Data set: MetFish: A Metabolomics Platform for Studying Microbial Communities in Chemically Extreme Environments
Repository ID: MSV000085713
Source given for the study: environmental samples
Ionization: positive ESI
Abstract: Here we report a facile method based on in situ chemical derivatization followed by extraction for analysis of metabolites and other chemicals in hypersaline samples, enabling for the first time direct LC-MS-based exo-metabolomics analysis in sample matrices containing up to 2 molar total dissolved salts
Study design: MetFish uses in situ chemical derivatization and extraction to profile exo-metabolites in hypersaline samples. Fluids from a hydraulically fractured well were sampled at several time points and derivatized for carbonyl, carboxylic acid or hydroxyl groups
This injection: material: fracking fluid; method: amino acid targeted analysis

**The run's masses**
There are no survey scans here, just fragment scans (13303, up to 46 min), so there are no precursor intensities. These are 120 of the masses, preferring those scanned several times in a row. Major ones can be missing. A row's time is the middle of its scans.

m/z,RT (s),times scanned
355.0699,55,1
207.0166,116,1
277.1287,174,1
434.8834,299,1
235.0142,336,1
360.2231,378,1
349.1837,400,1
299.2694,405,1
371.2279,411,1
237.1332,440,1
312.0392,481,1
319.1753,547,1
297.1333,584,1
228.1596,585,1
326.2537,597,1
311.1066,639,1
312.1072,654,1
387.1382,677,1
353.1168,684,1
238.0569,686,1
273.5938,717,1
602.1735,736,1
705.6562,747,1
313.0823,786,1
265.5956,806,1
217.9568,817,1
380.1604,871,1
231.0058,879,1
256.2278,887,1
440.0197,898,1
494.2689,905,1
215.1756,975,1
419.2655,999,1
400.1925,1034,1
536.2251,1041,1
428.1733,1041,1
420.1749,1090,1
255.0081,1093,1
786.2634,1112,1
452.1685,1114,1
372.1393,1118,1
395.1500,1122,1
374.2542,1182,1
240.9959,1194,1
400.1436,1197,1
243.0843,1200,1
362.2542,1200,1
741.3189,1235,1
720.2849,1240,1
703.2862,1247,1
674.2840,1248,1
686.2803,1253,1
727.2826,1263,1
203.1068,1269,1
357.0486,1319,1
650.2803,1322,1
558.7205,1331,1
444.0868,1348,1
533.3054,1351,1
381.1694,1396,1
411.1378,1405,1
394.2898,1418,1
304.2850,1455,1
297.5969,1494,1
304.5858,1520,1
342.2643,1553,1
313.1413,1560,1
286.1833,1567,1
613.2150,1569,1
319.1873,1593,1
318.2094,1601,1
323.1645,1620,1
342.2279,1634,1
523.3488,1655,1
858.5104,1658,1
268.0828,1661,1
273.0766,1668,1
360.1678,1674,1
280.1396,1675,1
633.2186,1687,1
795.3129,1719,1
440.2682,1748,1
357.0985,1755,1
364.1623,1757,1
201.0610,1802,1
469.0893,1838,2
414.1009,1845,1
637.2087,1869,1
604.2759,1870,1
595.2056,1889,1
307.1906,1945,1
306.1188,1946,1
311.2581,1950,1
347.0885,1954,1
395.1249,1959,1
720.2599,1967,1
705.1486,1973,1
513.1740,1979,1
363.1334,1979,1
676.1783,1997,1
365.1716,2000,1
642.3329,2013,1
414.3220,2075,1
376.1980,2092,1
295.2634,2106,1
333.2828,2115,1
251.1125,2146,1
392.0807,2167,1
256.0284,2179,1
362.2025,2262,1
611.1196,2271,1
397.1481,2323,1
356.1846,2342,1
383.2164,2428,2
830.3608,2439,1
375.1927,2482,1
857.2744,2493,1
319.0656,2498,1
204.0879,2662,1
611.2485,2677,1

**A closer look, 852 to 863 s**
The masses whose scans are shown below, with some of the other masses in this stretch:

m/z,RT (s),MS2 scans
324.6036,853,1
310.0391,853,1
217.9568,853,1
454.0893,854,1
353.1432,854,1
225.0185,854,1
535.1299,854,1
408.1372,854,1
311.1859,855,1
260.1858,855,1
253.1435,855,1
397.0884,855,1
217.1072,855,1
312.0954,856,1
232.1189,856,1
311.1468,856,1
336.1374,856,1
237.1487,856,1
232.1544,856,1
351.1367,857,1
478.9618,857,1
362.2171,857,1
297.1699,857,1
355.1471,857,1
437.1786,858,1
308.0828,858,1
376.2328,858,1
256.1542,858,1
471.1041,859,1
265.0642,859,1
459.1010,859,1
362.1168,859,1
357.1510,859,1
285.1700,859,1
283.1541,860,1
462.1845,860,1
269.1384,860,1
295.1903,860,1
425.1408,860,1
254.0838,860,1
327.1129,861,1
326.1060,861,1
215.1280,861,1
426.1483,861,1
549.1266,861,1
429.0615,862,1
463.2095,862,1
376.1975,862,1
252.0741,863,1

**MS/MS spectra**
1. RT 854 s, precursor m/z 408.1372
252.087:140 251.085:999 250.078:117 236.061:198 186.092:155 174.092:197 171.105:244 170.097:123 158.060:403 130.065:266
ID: Likely formula C22H21N3O3S ([M+H]+, ion C22H22N3O3S+).
Annotated peaks: 130.065 = C9H8N+; 158.060 = C10H8NO+; 186.092 = C12H12NO+; 250.078 = C12H14N2O2S+•; 251.085 = C12H15N2O2S+

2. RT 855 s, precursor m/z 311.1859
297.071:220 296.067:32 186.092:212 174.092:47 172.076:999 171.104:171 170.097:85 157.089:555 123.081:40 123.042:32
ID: Best ion formula, uncertain: C17H27O5+. The call may need more than this one scan. Some main peaks are unassigned, so the spectrum may be mixed.

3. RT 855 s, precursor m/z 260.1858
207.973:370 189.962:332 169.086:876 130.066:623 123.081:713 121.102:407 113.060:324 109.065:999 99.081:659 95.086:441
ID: Best ion formula, uncertain: C13H26NO4+.
Annotated peaks: 95.086 = C7H11+; 99.081 = C6H11O+; 109.065 = C7H9O+; 113.060 = C6H9O2+; 121.102 = C9H13+; 123.081 = C8H11O+

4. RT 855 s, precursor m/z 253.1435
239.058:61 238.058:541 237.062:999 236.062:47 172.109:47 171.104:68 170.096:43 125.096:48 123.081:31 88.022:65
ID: Best ion formula, uncertain: C14H21O4+. The call may need more than this one scan.

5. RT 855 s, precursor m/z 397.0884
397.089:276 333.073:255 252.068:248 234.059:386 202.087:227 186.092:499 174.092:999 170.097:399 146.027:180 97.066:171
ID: Precursor loses CH2O2 + H2O to 333.073. Fragments with one fitting formula: 97.066 C6H9O+.

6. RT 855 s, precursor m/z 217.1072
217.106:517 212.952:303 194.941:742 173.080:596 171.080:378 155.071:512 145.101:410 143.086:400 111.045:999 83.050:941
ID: Fragments with one fitting formula: 111.045 C6H7O2+, 83.050 C5H7O+.

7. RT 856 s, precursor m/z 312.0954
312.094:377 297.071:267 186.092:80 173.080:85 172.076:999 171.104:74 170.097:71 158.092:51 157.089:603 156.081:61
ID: Fragments with one fitting formula: 156.081 C11H10N+.

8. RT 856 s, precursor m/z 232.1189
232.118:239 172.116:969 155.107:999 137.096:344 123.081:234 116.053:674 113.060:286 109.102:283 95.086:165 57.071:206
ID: Fragments with one fitting formula: 123.081 C8H11O+, 113.060 C6H9O2+, 95.086 C7H11+, 57.071 C4H9+.

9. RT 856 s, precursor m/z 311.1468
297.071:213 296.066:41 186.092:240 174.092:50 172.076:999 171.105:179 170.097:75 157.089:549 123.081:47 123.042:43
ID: Best ion formula, uncertain: C14H24NaO6+. The call may need more than this one scan. Some main peaks are unassigned, so the spectrum may be mixed.

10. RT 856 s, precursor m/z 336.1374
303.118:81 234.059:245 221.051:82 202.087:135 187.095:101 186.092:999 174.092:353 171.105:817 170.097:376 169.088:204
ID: No confident match or formula.

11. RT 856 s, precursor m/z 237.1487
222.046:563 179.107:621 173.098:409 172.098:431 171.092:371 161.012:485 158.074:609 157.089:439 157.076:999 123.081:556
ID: Likely formula C14H20O3 ([M+H]+, ion C14H21O3+).
Annotated peaks: 123.081 = C8H11O+; 158.074 = C11H10O+•; 173.098 = C12H13O+; 179.107 = C11H15O2+ loss of C3H6O

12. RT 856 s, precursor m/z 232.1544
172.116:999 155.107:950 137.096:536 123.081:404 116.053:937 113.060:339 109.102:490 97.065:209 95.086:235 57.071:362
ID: Likely formula C11H18O4 ([M+NH4]+, ion C11H22NO4+).
Annotated peaks: 57.071 = C4H9+; 95.086 = C7H11+; 97.065 = C6H9O+; 109.102 = C8H13+; 113.060 = C6H9O2+; 123.081 = C8H11O+; 137.096 = C9H13O+; 155.107 = C9H15O2+ loss of C2H7NO2

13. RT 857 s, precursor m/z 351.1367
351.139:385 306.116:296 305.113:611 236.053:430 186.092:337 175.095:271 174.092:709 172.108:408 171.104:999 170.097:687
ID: No confident match or formula.

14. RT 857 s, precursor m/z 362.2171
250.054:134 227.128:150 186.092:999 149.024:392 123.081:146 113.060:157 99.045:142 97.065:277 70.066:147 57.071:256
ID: Best ion formula, uncertain: C17H32NO7+.
Annotated peaks: 57.071 = C4H9+; 97.065 = C6H9O+; 99.045 = C5H7O2+; 113.060 = C6H9O2+; 123.081 = C8H11O+; 149.024 = C8H5O3+; 186.092 = C12H12NO+; 227.128 = C12H19O4+

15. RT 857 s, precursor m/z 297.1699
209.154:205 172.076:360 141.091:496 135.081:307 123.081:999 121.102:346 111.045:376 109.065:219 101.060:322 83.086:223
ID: Composition C16H25O5+; not identified further.
Annotated peaks: 83.086 = C6H11+; 101.060 = C5H9O2+; 109.065 = C7H9O+; 111.045 = C6H7O2+; 121.102 = C9H13+; 123.081 = C8H11O+; 135.081 = C9H11O+; 141.091 = C8H13O2+; 209.154 = C13H21O2+ loss of C3H4O3

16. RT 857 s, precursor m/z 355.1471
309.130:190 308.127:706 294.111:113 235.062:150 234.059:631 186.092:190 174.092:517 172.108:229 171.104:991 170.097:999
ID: Unknown.

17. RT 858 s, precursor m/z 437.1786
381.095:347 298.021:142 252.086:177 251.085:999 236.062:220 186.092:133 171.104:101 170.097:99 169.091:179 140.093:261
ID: Unknown.

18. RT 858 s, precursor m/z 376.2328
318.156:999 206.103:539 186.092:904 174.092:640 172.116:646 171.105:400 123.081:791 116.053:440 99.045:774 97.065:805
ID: Fragments with one fitting formula: 123.081 C8H11O+, 99.045 C5H7O2+, 97.065 C6H9O+. Ranked ion formulas (unconfirmed): C18H34NO7+, score 0.44.

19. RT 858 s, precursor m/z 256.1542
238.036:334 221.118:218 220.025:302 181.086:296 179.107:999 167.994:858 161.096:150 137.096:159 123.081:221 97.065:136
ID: Best ion formula, uncertain: C13H22NO4+.
Annotated peaks: 97.065 = C6H9O+; 123.081 = C8H11O+; 137.096 = C9H13O+; 161.096 = C11H13O+; 179.107 = C11H15O2+ loss of C2H7NO2; 181.086 = C10H13O3+ loss of C3H9NO; 221.118 = C13H17O3+ loss of H2O + NH3

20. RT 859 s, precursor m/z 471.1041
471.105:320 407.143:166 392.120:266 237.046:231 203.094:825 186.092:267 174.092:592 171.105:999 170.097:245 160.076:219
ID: Ranked ion formulas (unconfirmed): C14H25N4O10P2+, score 0.22.

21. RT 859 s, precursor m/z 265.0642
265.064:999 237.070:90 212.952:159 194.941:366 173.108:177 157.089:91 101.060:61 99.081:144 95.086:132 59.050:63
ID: Precursor loses CO to 237.070. Fragments with one fitting formula: 173.108 C11H13N2+, 101.060 C5H9O2+, 99.081 C6H11O+, 95.086 C7H11+, 59.050 C3H7O+.

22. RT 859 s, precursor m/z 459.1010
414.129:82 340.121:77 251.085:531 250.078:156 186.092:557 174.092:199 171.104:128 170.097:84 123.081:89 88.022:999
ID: Fragments with one fitting formula: 123.081 C8H11O+.

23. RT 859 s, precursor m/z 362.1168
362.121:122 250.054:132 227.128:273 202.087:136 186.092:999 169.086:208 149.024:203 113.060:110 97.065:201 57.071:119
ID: Best ion formula, uncertain: C17H20N3O4S+.
Annotated peaks: 57.071 = C4H9+; 97.065 = C6H9O+; 113.060 = C6H9O2+; 149.024 = C8H5O3+; 169.086 = C9H13O3+; 186.092 = C12H12NO+; 202.087 = C12H12NO2+; 250.054 = C12H12NO3S+; 362.121 = precursor
Candidates for C17H19N3O4S [M+H]+, with the chance of each: Cc1noc(NS(=O)(=O)c2cccc3c(N(C)C)ccc(O)c23)c1C (in silico): 0.13; other: 0.87

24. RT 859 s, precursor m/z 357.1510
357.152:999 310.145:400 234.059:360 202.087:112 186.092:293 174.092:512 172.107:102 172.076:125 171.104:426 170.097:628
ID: No confident match or formula.

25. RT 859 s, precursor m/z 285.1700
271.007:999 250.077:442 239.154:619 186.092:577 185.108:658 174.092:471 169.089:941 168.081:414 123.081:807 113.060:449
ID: Best ion formula, uncertain: C15H25O5+.

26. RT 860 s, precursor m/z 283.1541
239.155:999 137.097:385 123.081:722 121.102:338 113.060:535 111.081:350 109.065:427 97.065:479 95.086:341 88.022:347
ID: Likely formula C15H22O5 ([M+H]+, ion C15H23O5+).
Annotated peaks: 95.086 = C7H11+; 97.065 = C6H9O+; 109.065 = C7H9O+; 111.081 = C7H11O+; 113.060 = C6H9O2+; 121.102 = C9H13+; 123.081 = C8H11O+; 137.097 = C9H13O+

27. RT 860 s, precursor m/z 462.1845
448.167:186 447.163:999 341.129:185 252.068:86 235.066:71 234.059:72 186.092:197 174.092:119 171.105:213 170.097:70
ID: Unassigned.

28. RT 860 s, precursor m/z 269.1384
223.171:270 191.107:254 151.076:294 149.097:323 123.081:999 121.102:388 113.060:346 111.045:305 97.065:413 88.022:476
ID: Best ion formula, uncertain: C14H21O5+.
Annotated peaks: 97.065 = C6H9O+; 111.045 = C6H7O2+; 113.060 = C6H9O2+; 121.102 = C9H13+; 123.081 = C8H11O+; 149.097 = C10H13O+; 151.076 = C9H11O2+; 191.107 = C12H15O2+ loss of C2H6O3

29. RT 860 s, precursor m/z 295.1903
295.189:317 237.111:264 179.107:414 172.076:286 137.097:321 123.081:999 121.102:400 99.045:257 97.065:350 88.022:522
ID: Fragments with one fitting formula: 137.097 C9H13O+, 123.081 C8H11O+, 121.102 C9H13+, 99.045 C5H7O2+, 97.065 C6H9O+.

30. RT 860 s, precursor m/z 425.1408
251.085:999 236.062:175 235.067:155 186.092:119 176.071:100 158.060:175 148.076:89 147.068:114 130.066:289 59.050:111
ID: Fragments with one fitting formula: 130.066 C9H8N+, 59.050 C3H7O+. Possible markers: 130.066 (indole methylene).

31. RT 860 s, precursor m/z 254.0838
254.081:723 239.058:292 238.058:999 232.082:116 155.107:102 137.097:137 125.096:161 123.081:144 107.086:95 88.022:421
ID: Fragments with one fitting formula: 125.096 C8H13O+, 123.081 C8H11O+, 107.086 C8H11+.

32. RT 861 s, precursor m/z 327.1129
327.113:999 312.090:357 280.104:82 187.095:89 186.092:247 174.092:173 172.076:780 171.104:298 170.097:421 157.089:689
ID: Ranked ion formulas (unconfirmed): C21H15N2O2+, score 0.52. The first would be C21H14N2O2 as [M+H]+.

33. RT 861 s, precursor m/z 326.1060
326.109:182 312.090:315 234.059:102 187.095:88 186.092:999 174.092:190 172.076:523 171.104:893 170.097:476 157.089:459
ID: Likely formula C15H19NO5S ([M+H]+, ion C15H20NO5S+).
Annotated peaks: 157.089 = C11H11N+•; 172.076 = C11H10NO+; 186.092 = C12H12NO+; 234.059 = C12H12NO2S+ loss of C3H8O3; 326.109 = precursor
Candidates for C15H19NO5S [M+H]+, with the chance of each: CN(C)c1cccc2c(S(=O)(=O)OCC(O)CO)cccc12 (in silico): 0.13; other: 0.87

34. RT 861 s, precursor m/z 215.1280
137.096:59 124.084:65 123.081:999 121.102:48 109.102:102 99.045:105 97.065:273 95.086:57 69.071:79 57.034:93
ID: Likely formula C11H18O4 ([M+H]+, ion C11H19O4+).
Annotated peaks: 57.034 = C3H5O+; 69.071 = C5H9+; 95.086 = C7H11+; 97.065 = C6H9O+; 99.045 = C5H7O2+; 109.102 = C8H13+; 121.102 = C9H13+ loss of C2H6O4; 123.081 = C8H11O+ loss of C3H8O3; 137.096 = C9H13O+ loss of C2H6O3

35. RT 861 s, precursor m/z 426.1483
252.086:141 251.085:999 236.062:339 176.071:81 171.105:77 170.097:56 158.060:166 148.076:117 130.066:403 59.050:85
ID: Likely formula C22H23N3O4S ([M+H]+, ion C22H24N3O4S+).
Annotated peaks: 59.050 = C3H7O+; 130.066 = C9H8N+; 148.076 = C9H10NO+; 158.060 = C10H8NO+; 176.071 = C10H10NO2+; 236.062 = C11H12N2O2S+•; 251.085 = C12H15N2O2S+

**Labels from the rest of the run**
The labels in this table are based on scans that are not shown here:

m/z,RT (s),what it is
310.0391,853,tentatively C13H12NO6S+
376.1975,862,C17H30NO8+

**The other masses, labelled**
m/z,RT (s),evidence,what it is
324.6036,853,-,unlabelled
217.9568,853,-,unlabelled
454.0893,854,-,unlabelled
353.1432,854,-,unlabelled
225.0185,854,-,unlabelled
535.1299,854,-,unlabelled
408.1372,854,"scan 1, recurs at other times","probably C22H21N3O3S [M+H]+ (perhaps background, or a peak's tail)"
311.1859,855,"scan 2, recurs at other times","tentatively C17H27O5+ (the spectrum may be mixed) (perhaps background, or a peak's tail)"
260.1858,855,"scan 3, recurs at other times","tentatively C13H26NO4+ (perhaps background, or a peak's tail)"
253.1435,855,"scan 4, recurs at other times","tentatively C14H21O4+ (perhaps background, or a peak's tail)"
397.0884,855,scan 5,unlabelled
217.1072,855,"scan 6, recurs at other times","unlabelled (perhaps background, or a peak's tail)"
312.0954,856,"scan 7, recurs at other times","unlabelled (perhaps background, or a peak's tail)"
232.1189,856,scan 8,unlabelled
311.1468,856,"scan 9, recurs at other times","tentatively C14H24NaO6+ (the spectrum may be mixed) (perhaps background, or a peak's tail)"
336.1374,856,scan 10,unlabelled
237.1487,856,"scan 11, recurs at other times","probably C14H20O3 [M+H]+ (perhaps background, or a peak's tail)"
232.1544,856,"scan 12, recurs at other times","probably C11H18O4 [M+NH4]+ (perhaps background, or a peak's tail)"
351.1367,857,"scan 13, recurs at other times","unlabelled (perhaps background, or a peak's tail)"
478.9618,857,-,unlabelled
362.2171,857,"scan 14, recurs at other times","tentatively C17H32NO7+ (perhaps background, or a peak's tail)"
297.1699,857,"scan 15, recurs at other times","C16H25O5+ (perhaps background, or a peak's tail)"
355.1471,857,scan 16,unlabelled
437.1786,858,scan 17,unlabelled
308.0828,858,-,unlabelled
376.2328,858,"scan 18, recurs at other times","unlabelled (perhaps background, or a peak's tail)"
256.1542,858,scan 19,tentatively C13H22NO4+
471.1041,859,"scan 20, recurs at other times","unlabelled (perhaps background, or a peak's tail)"
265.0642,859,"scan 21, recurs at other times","unlabelled (perhaps background, or a peak's tail)"
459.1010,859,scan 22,unlabelled
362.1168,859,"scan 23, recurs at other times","tentatively C17H20N3O4S+ (perhaps background, or a peak's tail)"
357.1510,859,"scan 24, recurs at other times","unlabelled (perhaps background, or a peak's tail)"
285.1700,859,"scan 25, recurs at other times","tentatively C15H25O5+ (perhaps background, or a peak's tail)"
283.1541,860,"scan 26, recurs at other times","probably C15H22O5 [M+H]+ (perhaps background, or a peak's tail)"
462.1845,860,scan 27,unlabelled
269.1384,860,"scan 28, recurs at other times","tentatively C14H21O5+ (perhaps background, or a peak's tail)"
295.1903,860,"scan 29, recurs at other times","unlabelled (perhaps background, or a peak's tail)"
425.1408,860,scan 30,unlabelled
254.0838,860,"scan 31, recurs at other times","unlabelled (perhaps background, or a peak's tail)"
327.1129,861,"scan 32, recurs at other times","unlabelled (perhaps background, or a peak's tail)"
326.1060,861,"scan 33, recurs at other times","probably C15H19NO5S [M+H]+ (perhaps background, or a peak's tail)"
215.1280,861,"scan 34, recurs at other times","probably C11H18O4 [M+H]+ (perhaps background, or a peak's tail)"
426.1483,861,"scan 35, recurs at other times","probably C22H23N3O4S [M+H]+ (perhaps background, or a peak's tail)"
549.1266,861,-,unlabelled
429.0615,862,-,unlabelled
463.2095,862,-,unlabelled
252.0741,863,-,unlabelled